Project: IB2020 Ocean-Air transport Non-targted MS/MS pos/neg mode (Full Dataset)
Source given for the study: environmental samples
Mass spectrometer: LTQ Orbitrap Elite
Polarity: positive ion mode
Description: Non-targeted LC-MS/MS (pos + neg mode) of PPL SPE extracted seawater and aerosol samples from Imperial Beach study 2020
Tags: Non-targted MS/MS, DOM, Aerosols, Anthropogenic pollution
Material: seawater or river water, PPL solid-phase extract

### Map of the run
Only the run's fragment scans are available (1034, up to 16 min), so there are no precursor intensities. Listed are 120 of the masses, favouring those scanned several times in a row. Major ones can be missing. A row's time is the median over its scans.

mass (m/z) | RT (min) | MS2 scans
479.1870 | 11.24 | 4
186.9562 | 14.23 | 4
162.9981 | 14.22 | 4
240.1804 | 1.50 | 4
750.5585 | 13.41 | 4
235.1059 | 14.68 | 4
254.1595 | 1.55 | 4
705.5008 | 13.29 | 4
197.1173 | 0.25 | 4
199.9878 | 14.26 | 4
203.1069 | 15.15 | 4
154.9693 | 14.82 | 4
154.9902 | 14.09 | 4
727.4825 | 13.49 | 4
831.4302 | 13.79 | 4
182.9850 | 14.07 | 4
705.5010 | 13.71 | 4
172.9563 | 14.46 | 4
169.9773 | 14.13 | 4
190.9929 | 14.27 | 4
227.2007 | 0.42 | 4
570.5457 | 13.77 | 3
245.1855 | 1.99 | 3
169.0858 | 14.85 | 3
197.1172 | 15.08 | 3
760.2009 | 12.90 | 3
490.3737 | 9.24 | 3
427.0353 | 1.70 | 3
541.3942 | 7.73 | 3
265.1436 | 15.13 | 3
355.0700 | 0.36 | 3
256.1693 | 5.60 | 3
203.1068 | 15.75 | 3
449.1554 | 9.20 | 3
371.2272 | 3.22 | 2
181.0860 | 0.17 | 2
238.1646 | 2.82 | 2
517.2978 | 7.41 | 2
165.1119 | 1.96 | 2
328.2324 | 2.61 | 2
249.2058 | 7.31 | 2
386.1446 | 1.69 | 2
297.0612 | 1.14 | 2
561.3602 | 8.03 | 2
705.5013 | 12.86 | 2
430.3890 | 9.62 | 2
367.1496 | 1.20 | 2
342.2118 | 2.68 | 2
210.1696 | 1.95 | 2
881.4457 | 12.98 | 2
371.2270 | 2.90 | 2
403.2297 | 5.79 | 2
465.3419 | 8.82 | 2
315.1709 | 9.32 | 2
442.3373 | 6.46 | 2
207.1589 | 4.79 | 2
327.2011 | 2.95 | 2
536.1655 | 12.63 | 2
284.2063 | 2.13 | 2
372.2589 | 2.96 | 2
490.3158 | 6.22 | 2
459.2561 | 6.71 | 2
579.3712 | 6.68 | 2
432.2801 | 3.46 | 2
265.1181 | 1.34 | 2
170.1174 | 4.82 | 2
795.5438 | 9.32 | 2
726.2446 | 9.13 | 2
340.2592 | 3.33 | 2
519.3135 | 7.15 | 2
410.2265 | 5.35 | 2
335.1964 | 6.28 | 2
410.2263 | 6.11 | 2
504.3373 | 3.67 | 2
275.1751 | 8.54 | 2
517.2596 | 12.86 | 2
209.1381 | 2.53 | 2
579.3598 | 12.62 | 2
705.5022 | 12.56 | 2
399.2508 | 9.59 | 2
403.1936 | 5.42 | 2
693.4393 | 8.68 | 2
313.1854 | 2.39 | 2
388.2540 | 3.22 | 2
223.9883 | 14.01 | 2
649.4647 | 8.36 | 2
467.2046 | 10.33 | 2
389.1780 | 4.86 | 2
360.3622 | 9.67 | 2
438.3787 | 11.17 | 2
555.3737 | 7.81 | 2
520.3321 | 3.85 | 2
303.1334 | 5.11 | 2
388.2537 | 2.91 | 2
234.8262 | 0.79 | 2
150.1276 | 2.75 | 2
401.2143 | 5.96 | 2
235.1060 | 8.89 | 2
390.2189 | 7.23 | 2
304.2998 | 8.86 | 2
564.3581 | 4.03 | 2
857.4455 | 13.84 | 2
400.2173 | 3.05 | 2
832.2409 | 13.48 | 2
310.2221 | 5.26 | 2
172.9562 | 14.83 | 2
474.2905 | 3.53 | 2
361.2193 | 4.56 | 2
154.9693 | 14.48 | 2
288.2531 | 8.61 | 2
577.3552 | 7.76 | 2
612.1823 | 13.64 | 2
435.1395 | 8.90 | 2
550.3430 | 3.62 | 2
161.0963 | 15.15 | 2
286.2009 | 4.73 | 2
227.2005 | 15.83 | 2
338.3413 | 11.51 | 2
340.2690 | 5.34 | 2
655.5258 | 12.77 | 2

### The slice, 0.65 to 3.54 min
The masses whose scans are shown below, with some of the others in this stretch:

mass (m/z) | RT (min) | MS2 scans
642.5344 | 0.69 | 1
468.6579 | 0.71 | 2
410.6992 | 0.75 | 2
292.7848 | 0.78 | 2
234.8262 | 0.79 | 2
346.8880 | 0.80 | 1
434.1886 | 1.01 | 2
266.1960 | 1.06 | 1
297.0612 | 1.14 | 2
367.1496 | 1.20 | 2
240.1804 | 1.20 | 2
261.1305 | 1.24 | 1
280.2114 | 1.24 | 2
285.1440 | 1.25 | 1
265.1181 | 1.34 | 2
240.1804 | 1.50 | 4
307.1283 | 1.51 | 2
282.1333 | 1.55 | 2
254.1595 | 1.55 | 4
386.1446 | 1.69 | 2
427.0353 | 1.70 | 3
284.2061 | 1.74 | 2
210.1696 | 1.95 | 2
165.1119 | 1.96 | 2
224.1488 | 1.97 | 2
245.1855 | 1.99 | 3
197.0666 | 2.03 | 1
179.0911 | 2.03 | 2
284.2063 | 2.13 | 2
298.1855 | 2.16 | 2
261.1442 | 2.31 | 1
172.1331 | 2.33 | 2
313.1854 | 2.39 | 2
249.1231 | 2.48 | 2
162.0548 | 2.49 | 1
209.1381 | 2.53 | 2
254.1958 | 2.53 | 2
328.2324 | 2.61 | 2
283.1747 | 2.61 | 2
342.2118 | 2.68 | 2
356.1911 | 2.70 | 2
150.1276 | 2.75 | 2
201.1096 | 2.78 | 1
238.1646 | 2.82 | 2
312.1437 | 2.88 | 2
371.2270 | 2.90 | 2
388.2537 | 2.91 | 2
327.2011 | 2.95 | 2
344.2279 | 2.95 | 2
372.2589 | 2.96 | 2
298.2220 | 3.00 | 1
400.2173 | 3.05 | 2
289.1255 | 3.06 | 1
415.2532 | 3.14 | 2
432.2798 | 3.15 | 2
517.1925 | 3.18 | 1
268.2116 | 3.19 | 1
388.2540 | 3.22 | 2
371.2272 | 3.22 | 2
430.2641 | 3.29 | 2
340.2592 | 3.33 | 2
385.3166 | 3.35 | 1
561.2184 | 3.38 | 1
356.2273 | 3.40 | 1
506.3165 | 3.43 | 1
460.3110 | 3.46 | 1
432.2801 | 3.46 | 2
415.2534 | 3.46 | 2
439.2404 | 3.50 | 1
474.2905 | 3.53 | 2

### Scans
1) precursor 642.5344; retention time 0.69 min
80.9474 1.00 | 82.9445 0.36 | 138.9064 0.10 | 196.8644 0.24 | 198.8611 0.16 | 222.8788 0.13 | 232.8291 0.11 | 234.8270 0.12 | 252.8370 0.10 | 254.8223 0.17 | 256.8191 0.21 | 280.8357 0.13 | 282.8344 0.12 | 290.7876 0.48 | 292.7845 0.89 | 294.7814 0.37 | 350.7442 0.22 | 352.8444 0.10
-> Likely inorganic or metal-containing ion. Estimated probability 0.80.

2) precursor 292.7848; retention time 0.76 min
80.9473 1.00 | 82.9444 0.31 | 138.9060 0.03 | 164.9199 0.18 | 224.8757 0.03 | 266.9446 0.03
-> Likely inorganic or metal-containing ion. Estimated probability 0.80.

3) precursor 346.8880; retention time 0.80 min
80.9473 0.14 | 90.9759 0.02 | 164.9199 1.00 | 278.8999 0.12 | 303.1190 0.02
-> Likely inorganic or metal-containing ion. Estimated probability 0.80.

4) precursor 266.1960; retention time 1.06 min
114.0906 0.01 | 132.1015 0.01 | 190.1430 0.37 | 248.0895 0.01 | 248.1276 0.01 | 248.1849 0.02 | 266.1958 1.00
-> Ion C12H28NO5+, likely [M+H]+ of C12H27NO5; structure open. Estimated probability 0.84.
Peak assignments: 190.1430 C9H20NO3+ loss of C3H8O2; 248.1849 C12H26NO4+ loss of H2O; 266.1958 C12H28NO5+ (precursor)
Chance of each structure for C12H27NO5 [M+H]+: 0.15 CC(O)COCCN(CCO)CCOCC(C)O (in silico); 0.05 OCCCOCCN(CCO)CCOCCCO (in silico); 0.80 none of these

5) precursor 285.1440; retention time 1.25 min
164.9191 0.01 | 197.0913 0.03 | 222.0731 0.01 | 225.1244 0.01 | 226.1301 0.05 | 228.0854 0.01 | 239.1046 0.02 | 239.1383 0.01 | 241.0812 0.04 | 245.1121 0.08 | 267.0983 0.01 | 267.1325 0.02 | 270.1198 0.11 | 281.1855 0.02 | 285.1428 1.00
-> Ion C13H21N2O5+, likely [M+H]+ of C13H20N2O5; structure open. Estimated probability 0.88. Class: Carboxylic acids and derivatives.
Peak assignments: 197.0913 C9H13N2O3+ loss of C4H8O2; 226.1301 C11H18N2O3+•; 228.0854 C10H14NO5+ loss of C3H7N; 239.1383 C12H19N2O3+ loss of CH2O2; 241.0812 C10H13N2O5+ loss of C3H8; 245.1121 C10H17N2O5+ loss of C3H4; 267.1325 C13H19N2O4+ loss of H2O; 270.1198 C12H18N2O5+•; 285.1428 C13H21N2O5+ (precursor)
Chance of each structure for C13H20N2O5 [M+H]+: 0.49 Palythene, CC=CNC1=C(OC)C(=NCC(=O)O)CC(O)(CO)C1; 0.51 none of these

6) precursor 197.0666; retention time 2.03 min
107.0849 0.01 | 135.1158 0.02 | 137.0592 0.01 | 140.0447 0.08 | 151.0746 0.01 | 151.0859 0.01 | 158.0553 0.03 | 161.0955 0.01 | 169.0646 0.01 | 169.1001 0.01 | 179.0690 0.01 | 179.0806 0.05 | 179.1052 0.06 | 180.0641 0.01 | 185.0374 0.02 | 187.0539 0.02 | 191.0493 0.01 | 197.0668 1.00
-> Ion C7H9N4O3+, likely [M+H]+ of C7H8N4O3; structure open.

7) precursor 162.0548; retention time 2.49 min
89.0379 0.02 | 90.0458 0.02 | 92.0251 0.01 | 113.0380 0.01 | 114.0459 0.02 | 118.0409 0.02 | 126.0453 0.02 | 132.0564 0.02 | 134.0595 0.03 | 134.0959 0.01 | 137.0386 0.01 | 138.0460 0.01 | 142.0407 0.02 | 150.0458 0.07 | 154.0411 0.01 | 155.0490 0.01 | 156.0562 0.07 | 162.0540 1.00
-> Composition C9H8NO2+; not identified further.

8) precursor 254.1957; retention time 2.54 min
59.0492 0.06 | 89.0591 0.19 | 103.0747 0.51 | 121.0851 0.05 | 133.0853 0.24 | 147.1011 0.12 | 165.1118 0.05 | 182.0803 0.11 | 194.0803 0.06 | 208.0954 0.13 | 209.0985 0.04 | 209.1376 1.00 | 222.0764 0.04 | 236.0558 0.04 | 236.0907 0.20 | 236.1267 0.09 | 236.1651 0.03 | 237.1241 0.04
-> Ion C11H28NO5+, likely [M+NH4]+ of C11H24O5; structure open. Estimated probability 0.81. Class: Organooxygen compounds.
Peak assignments: 59.0492 C3H7O+; 89.0591 C4H9O2+; 103.0747 C5H11O2+; 121.0851 C5H13O3+; 133.0853 C6H13O3+; 165.1118 C7H17O4+ loss of C4H11NO; 209.1376 C9H21O5+ loss of C2H7N
Chance of each structure for C11H24O5 [M+NH4]+: 0.15 1-[2-[2-(2-ethoxyethoxy)ethoxy]ethoxy]-2-methoxyethane, CCOCCOCCOCCOCCOC; 0.85 none of these

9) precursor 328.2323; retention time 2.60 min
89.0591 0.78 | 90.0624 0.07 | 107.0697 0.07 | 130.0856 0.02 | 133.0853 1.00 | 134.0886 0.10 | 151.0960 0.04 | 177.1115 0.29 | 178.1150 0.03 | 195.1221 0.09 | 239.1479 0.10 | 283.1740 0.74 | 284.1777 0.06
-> [M+NH4]+ of C14H30O7; best candidate, uncertain: CCOCCOCCOCCOCCOCCOCCO. Estimated probability 0.62. Class: Organooxygen compounds.
Peak assignments: 89.0591 C4H9O2+; 107.0697 C4H11O3+; 133.0853 C6H13O3+; 177.1115 C8H17O4+; 195.1221 C8H19O5+; 239.1479 C10H23O6+ loss of C4H11NO; 283.1740 C12H27O7+ loss of C2H7N
Chance of each structure for C14H30O7 [M+NH4]+: 0.62 CCOCCOCCOCCOCCOCCOCCO; 0.38 none of these

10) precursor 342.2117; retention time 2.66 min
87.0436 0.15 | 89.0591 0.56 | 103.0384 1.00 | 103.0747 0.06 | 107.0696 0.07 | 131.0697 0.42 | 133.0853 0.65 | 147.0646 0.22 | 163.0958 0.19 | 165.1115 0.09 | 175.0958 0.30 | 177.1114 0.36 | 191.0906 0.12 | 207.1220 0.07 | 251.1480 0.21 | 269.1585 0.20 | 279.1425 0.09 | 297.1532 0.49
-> [M+NH4]+ of C14H28O8; a weak lead is CCOC(=O)COCCOCCOCCOCCOCCO or something close to it. Estimated probability 0.51.
Peak assignments: 87.0436 C4H7O2+; 89.0591 C4H9O2+; 103.0384 C4H7O3+; 103.0747 C5H11O2+; 107.0696 C4H11O3+; 131.0697 C6H11O3+; 133.0853 C6H13O3+; 147.0646 C6H11O4+; 163.0958 C7H15O4+; 165.1115 C7H17O4+; 175.0958 C8H15O4+; 177.1114 C8H17O4+; 207.1220 C9H19O5+; 251.1480 C11H23O6+ loss of C3H9NO2; 269.1585 C11H25O7+ loss of C3H7NO; 279.1425 C12H23O7+; 297.1532 C12H25O8+ loss of C2H7N
Chance of each structure for C14H28O8 [M+NH4]+: 0.42 CCOC(=O)COCCOCCOCCOCCOCCO; 0.58 none of these

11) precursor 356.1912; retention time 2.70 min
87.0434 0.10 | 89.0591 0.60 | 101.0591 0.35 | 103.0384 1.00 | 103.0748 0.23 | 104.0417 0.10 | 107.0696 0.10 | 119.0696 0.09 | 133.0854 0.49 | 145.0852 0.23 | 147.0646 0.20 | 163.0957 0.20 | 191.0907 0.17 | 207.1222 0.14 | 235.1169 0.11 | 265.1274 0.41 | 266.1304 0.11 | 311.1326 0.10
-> Composition C14H30NO9+; not identified further. Estimated probability 0.95.
Peak assignments: 87.0434 C4H7O2+; 89.0591 C4H9O2+; 101.0591 C5H9O2+; 103.0384 C4H7O3+; 103.0748 C5H11O2+; 107.0696 C4H11O3+; 119.0696 C5H11O3+; 133.0854 C6H13O3+; 145.0852 C7H13O3+; 147.0646 C6H11O4+; 163.0957 C7H15O4+; 191.0907 C8H15O5+; 207.1222 C9H19O5+; 235.1169 C10H19O6+; 265.1274 C11H21O7+ loss of C3H9NO2; 311.1326 C12H23O9+ loss of C2H7N

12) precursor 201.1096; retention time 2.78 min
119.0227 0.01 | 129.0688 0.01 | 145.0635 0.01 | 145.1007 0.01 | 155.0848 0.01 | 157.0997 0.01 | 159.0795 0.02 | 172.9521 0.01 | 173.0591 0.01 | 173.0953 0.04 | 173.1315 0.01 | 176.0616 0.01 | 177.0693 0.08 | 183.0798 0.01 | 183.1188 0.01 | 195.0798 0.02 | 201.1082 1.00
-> Composition C8H18NaO4+; not identified further. Another ion of the same compound would help confirm this.

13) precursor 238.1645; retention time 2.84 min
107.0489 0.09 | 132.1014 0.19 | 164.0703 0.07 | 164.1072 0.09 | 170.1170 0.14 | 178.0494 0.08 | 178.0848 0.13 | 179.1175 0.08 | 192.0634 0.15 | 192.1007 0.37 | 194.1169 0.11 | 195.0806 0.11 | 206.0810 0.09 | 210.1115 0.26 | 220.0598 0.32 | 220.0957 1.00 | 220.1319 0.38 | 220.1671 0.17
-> Best ion formula, uncertain: C10H24NO5+. This spectrum alone may not be enough to confirm it.

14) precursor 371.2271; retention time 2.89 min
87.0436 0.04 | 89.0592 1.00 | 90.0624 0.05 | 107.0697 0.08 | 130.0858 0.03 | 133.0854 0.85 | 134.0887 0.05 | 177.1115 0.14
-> [M+H]+ of C16H34O9; best candidate, uncertain: Octaethylene glycol, OCCOCCOCCOCCOCCOCCOCCOCCO. Estimated probability 0.57. Class: Organooxygen compounds.
Peak assignments: 87.0436 C4H7O2+; 89.0592 C4H9O2+; 107.0697 C4H11O3+; 133.0854 C6H13O3+; 177.1115 C8H17O4+
Chance of each structure for C16H34O9 [M+H]+: 0.57 Octaethylene glycol, OCCOCCOCCOCCOCCOCCOCCOCCO; 0.43 none of these

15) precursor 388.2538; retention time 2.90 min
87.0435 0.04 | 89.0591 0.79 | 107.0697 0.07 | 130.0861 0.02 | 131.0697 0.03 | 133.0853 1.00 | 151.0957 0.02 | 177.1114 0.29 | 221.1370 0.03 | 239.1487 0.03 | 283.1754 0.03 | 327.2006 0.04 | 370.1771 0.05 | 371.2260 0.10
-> Elutes with scan 14, and the two masses fit one molecule, C16H34O9, as [M+H]+ there and [M+NH4]+ here. [M+NH4]+ of C16H34O9, probably Octaethylene glycol, OCCOCCOCCOCCOCCOCCOCCOCCO. Estimated probability 0.90.
Peak assignments: 89.0591 C4H9O2+ (*CCOCCO); 107.0697 C4H11O3+ (*OCCOCCO); 133.0853 C6H13O3+ (*CCOCCOCCO); 177.1114 C8H17O4+ (*CCOCCOCCOCCO); 371.2260 C16H35O9+ loss of NH3
Chance of each structure for C16H34O9 [M+NH4]+: 0.90 Octaethylene glycol, OCCOCCOCCOCCOCCOCCOCCOCCO; 0.10 none of these

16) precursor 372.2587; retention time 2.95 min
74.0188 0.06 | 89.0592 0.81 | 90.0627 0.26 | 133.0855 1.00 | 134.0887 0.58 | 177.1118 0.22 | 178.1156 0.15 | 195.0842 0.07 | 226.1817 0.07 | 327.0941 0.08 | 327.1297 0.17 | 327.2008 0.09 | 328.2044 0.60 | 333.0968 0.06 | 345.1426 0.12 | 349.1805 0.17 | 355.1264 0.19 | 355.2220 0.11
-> [M+NH4]+ of C16H34O8; best candidate, uncertain: CCOCCOCCOCCOCCOCCOCCOCCO. Some main peaks are unassigned, so the spectrum may be mixed.

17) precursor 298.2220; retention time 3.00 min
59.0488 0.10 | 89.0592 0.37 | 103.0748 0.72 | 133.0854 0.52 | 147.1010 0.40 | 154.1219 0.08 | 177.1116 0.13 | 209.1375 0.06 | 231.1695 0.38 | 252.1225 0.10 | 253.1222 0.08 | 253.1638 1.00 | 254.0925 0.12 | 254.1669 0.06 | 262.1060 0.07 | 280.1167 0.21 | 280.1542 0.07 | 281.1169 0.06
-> Best ion formula, uncertain: C13H32NO6+. Estimated probability 0.57.
Peak assignments: 59.0488 C3H7O+; 89.0592 C4H9O2+; 103.0748 C5H11O2+; 133.0854 C6H13O3+; 147.1010 C7H15O3+; 154.1219 C9H16NO+; 209.1375 C9H21O5+ loss of C4H11NO; 253.1638 C11H25O6+ loss of C2H7N

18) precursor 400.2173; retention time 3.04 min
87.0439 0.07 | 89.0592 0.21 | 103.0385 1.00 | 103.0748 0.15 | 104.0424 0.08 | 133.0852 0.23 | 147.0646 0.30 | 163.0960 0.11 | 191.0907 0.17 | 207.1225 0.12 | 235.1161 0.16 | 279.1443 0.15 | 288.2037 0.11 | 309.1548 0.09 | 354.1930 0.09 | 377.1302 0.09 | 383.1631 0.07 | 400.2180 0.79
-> Ion C16H34NO10+, likely [M+NH4]+ of C16H30O10; structure open. Estimated probability 0.80.
Peak assignments: 87.0439 C4H7O2+; 89.0592 C4H9O2+; 103.0385 C4H7O3+; 103.0748 C5H11O2+; 133.0852 C6H13O3+; 147.0646 C6H11O4+; 163.0960 C7H15O4+; 191.0907 C8H15O5+; 207.1225 C9H19O5+; 235.1161 C10H19O6+; 279.1443 C15H21NO4+•; 400.2180 C16H34NO10+ (precursor)

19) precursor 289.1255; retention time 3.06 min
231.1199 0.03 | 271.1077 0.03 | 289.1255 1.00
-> Ion C11H22NaO7+, likely [M+Na]+ of C11H22O7; structure open. Another ion of the same compound would help confirm this. Estimated probability 0.79.
Peak assignments: 231.1199 C9H20NaO5+ loss of C2H2O2; 289.1255 C11H22NaO7+ (precursor)

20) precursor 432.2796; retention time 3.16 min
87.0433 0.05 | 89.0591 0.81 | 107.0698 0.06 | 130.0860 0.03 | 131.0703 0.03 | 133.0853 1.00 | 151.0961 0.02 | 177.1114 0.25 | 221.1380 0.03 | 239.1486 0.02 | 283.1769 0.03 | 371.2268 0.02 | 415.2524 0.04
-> [M+NH4]+ of C18H38O10, probably Nonaethylene glycol, OCCOCCOCCOCCOCCOCCOCCOCCOCCO. Estimated probability 0.87. Class: Organooxygen compounds.
Peak assignments: 87.0433 C4H7O2+; 89.0591 C4H9O2+ (*CCOCCO); 107.0698 C4H11O3+ (*OCCOCCO); 133.0853 C6H13O3+ (*CCOCCOCCO); 177.1114 C8H17O4+ (*CCOCCOCCOCCO)
Chance of each structure for C18H38O10 [M+NH4]+: 0.87 Nonaethylene glycol, OCCOCCOCCOCCOCCOCCOCCOCCOCCO; 0.13 none of these

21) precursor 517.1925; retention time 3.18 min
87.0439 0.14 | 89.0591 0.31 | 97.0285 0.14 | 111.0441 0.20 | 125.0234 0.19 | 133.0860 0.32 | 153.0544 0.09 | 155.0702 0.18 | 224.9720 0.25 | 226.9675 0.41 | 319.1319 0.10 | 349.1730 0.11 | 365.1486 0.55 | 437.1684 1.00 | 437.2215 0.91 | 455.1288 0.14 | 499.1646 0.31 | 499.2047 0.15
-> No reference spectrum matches. No formula scored well. Low-mass fragments fit 155.0702 C8H11O3+, 153.0544 C8H9O3+, 111.0441 C6H7O2+, 97.0285 C5H5O2+, 89.0591 C4H9O2+, 87.0439 C4H7O2+. Possible markers: 89.0591 (polyethylene glycol unit).

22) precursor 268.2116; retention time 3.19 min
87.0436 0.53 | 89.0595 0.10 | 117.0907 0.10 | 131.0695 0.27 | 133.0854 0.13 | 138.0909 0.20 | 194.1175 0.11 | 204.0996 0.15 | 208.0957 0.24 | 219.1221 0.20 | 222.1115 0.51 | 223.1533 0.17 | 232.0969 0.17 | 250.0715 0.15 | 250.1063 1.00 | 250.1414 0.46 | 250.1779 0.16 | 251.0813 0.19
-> Best ion formula, uncertain: C12H30NO5+. A better scan would help confirm this.

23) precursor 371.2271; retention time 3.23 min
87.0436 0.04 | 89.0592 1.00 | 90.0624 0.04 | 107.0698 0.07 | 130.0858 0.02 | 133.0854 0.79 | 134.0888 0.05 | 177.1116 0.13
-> [M+H]+ of C16H34O9; best candidate, uncertain: Octaethylene glycol, OCCOCCOCCOCCOCCOCCOCCOCCO. Estimated probability 0.57.
Peak assignments: 89.0592 C4H9O2+; 107.0698 C4H11O3+; 133.0854 C6H13O3+; 177.1116 C8H17O4+
Chance of each structure for C16H34O9 [M+H]+: 0.57 Octaethylene glycol, OCCOCCOCCOCCOCCOCCOCCOCCO; 0.43 none of these

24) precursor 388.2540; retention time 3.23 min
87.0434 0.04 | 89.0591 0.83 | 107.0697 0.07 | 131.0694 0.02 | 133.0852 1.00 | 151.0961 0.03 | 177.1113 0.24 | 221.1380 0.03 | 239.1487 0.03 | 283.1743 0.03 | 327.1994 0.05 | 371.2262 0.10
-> Comes out with scan 23, and together they fit one molecule, C16H34O9, as [M+H]+ there and [M+NH4]+ here. Octaethylene glycol, OCCOCCOCCOCCOCCOCCOCCOCCO; C16H34O9, [M+NH4]+. No standard was run. Estimated probability 0.90. Class: Organooxygen compounds.
Peak assignments: 89.0591 C4H9O2+ (*CCOCCO); 107.0697 C4H11O3+ (*OCCOCCO); 133.0852 C6H13O3+ (*CCOCCOCCO); 177.1113 C8H17O4+ (*CCOCCOCCOCCO); 327.1994 C14H31O8+ (*OCCOCCOCCOCCOCCOCCOCCO); 371.2262 C16H35O9+ loss of NH3
Chance of each structure for C16H34O9 [M+NH4]+: 0.90 Octaethylene glycol, OCCOCCOCCOCCOCCOCCOCCOCCO; 0.10 none of these

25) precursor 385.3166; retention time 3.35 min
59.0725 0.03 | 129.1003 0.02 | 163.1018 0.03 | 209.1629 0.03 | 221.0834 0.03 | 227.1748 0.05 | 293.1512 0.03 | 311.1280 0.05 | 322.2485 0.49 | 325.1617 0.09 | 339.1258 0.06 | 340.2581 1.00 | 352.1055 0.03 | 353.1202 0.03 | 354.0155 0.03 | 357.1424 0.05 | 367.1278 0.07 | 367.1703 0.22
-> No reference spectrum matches. Formula candidates: C20H41N4O3+ 0.11. Precursor loses C2H7N to 340.2581.

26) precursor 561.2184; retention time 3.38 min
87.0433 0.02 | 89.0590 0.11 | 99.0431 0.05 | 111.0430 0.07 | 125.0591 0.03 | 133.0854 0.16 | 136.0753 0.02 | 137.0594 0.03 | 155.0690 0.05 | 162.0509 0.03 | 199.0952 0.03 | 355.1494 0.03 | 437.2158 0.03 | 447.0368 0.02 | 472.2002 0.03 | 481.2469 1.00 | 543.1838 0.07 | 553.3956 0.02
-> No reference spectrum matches. No formula scored well. Low-mass fragments fit 133.0854 C6H13O3+, 89.0590 C4H9O2+. Possible markers: 133.0854 (polyethylene glycol unit).

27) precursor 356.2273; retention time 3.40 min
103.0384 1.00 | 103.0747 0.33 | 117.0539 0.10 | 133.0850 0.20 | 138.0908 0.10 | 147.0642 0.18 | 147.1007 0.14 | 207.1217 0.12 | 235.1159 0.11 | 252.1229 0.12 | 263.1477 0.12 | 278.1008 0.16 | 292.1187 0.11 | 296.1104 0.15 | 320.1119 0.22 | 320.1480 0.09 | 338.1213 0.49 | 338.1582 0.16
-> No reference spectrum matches. No formula scored well. Low-mass fragments fit 147.1007 C7H15O3+, 138.0908 C8H12NO+, 133.0850 C6H13O3+, 117.0539 C5H9O3+, 103.0747 C5H11O2+, 103.0384 C4H7O3+. Possible markers: 133.0850 (polyethylene glycol unit).

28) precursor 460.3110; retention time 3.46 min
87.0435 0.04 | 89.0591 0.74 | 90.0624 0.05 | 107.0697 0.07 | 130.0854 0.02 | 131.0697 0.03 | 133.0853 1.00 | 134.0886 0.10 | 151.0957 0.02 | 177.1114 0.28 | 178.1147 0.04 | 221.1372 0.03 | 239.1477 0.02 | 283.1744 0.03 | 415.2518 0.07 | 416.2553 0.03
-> [M+NH4]+ of C20H42O10; best candidate, uncertain: PEG-10EO, CCOCCOCCOCCOCCOCCOCCOCCOCCOCCO. Estimated probability 0.55. Class: Organooxygen compounds.
Peak assignments: 87.0435 C4H7O2+; 89.0591 C4H9O2+; 107.0697 C4H11O3+; 133.0853 C6H13O3+; 177.1114 C8H17O4+; 415.2518 C18H39O10+ loss of C2H7N
Chance of each structure for C20H42O10 [M+NH4]+: 0.55 PEG-10EO, CCOCCOCCOCCOCCOCCOCCOCCOCCOCCO; 0.45 none of these

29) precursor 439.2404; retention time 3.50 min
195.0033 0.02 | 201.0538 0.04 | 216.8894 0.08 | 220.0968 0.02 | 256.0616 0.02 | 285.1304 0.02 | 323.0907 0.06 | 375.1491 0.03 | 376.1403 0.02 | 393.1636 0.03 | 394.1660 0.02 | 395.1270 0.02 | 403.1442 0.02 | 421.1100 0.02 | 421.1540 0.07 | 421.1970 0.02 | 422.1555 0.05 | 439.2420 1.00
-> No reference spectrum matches. No formula scored well.

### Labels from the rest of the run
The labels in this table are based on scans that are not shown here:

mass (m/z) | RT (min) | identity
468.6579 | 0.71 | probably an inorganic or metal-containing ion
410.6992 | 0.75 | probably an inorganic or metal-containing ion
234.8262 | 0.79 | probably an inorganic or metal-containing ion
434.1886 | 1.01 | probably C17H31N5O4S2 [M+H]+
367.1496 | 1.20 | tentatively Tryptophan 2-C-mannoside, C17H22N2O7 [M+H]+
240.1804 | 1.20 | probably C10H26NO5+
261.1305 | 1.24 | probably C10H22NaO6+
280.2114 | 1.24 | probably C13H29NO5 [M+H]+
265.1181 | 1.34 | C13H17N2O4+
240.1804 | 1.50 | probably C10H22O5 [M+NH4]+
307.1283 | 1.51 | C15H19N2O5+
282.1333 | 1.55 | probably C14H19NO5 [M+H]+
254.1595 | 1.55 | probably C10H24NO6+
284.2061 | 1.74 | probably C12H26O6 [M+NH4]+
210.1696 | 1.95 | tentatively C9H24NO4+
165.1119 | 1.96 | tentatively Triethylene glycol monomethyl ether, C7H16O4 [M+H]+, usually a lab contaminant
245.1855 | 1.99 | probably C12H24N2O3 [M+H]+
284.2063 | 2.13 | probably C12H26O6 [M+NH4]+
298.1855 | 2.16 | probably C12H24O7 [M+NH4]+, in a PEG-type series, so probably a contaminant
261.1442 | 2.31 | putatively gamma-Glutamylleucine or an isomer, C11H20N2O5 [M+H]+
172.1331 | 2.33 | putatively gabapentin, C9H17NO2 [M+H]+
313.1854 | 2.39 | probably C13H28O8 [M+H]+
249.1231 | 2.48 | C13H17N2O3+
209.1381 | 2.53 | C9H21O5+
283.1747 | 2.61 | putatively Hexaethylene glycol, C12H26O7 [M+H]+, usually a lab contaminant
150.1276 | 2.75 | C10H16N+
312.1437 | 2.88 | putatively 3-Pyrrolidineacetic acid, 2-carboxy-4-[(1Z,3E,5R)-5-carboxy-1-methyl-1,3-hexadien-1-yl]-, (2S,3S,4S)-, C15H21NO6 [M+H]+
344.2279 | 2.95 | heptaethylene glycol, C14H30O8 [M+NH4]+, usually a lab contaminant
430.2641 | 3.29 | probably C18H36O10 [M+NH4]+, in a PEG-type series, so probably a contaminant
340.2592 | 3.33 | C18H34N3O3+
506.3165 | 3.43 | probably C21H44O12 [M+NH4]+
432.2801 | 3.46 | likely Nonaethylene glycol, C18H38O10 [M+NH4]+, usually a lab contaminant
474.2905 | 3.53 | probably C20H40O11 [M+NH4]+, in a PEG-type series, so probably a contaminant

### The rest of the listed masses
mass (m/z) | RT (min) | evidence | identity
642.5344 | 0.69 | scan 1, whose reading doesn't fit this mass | unassigned
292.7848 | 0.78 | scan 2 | probably an inorganic or metal-containing ion
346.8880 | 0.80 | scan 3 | probably an inorganic or metal-containing ion
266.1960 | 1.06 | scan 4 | probably C12H27NO5 [M+H]+
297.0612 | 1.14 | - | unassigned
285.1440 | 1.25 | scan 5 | probably C13H20N2O5 [M+H]+
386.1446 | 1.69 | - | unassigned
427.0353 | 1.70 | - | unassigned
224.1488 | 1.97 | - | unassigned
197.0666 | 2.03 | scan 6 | probably C7H8N4O3 [M+H]+
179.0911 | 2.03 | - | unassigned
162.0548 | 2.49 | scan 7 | probably C9H8NO2+
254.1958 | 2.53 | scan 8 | probably C11H24O5 [M+NH4]+
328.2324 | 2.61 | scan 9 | tentatively CCOCCOCCOCCOCCOCCOCCO, C14H30O7 [M+NH4]+, usually a lab contaminant
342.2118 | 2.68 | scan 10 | tentatively CCOC(=O)COCCOCCOCCOCCOCCO or an isomer, C14H28O8 [M+NH4]+, usually a lab contaminant
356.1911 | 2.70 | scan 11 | C14H30NO9+
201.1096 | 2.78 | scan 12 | probably C8H18NaO4+
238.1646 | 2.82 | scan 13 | tentatively C10H24NO5+
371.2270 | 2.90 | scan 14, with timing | probably [M+H]+ of the molecule that gives 388.2537 (likely Octaethylene glycol), usually a lab contaminant
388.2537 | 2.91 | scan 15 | likely Octaethylene glycol, C16H34O9 [M+NH4]+, usually a lab contaminant
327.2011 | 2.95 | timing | probably [M+H]+ of the molecule that gives 344.2279 (heptaethylene glycol), usually a lab contaminant
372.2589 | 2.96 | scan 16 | tentatively CCOCCOCCOCCOCCOCCOCCOCCO, C16H34O8 [M+NH4]+ (the spectrum may be mixed), usually a lab contaminant
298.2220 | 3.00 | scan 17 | tentatively C13H32NO6+
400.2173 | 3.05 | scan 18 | probably C16H30O10 [M+NH4]+
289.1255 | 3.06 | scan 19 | probably C11H22O7 [M+Na]+
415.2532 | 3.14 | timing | probably [M+H]+ of the molecule that gives 432.2798 (likely Nonaethylene glycol), usually a lab contaminant
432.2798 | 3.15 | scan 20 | likely Nonaethylene glycol, C18H38O10 [M+NH4]+, usually a lab contaminant
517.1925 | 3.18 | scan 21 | unassigned
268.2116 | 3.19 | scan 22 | tentatively C12H30NO5+
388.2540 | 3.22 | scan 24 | Octaethylene glycol, C16H34O9 [M+NH4]+, usually a lab contaminant
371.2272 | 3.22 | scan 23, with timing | probably [M+H]+ of the molecule that gives 388.2540 (Octaethylene glycol), usually a lab contaminant
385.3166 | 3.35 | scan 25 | unassigned
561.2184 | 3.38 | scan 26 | unassigned
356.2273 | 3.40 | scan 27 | unassigned
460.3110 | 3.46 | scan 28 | tentatively PEG-10EO, C20H42O10 [M+NH4]+, usually a lab contaminant
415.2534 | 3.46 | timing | probably [M+H]+ of the molecule that gives 432.2801 (likely Nonaethylene glycol), usually a lab contaminant
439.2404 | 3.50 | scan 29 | unassigned

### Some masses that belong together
- At 2.91 min, 2 masses probably come from one molecule, likely Octaethylene glycol (C16H34O9), usually a lab contaminant: 388.2537 [M+NH4]+ and 371.2270 [M+H]+.
- At 2.95 min, 2 masses probably come from one molecule, heptaethylene glycol (C14H30O8), usually a lab contaminant: 344.2279 [M+NH4]+ and 327.2011 [M+H]+.
- At 3.15 min, 2 masses probably come from one molecule, likely Nonaethylene glycol (C18H38O10), usually a lab contaminant: 432.2798 [M+NH4]+ and 415.2532 [M+H]+.
- At 3.22 min, 2 masses probably come from one molecule, Octaethylene glycol (C16H34O9), usually a lab contaminant: 388.2540 [M+NH4]+ and 371.2272 [M+H]+.
- At 3.46 min, 2 masses probably come from one molecule, likely Nonaethylene glycol (C18H38O10), usually a lab contaminant: 432.2801 [M+NH4]+ and 415.2534 [M+H]+.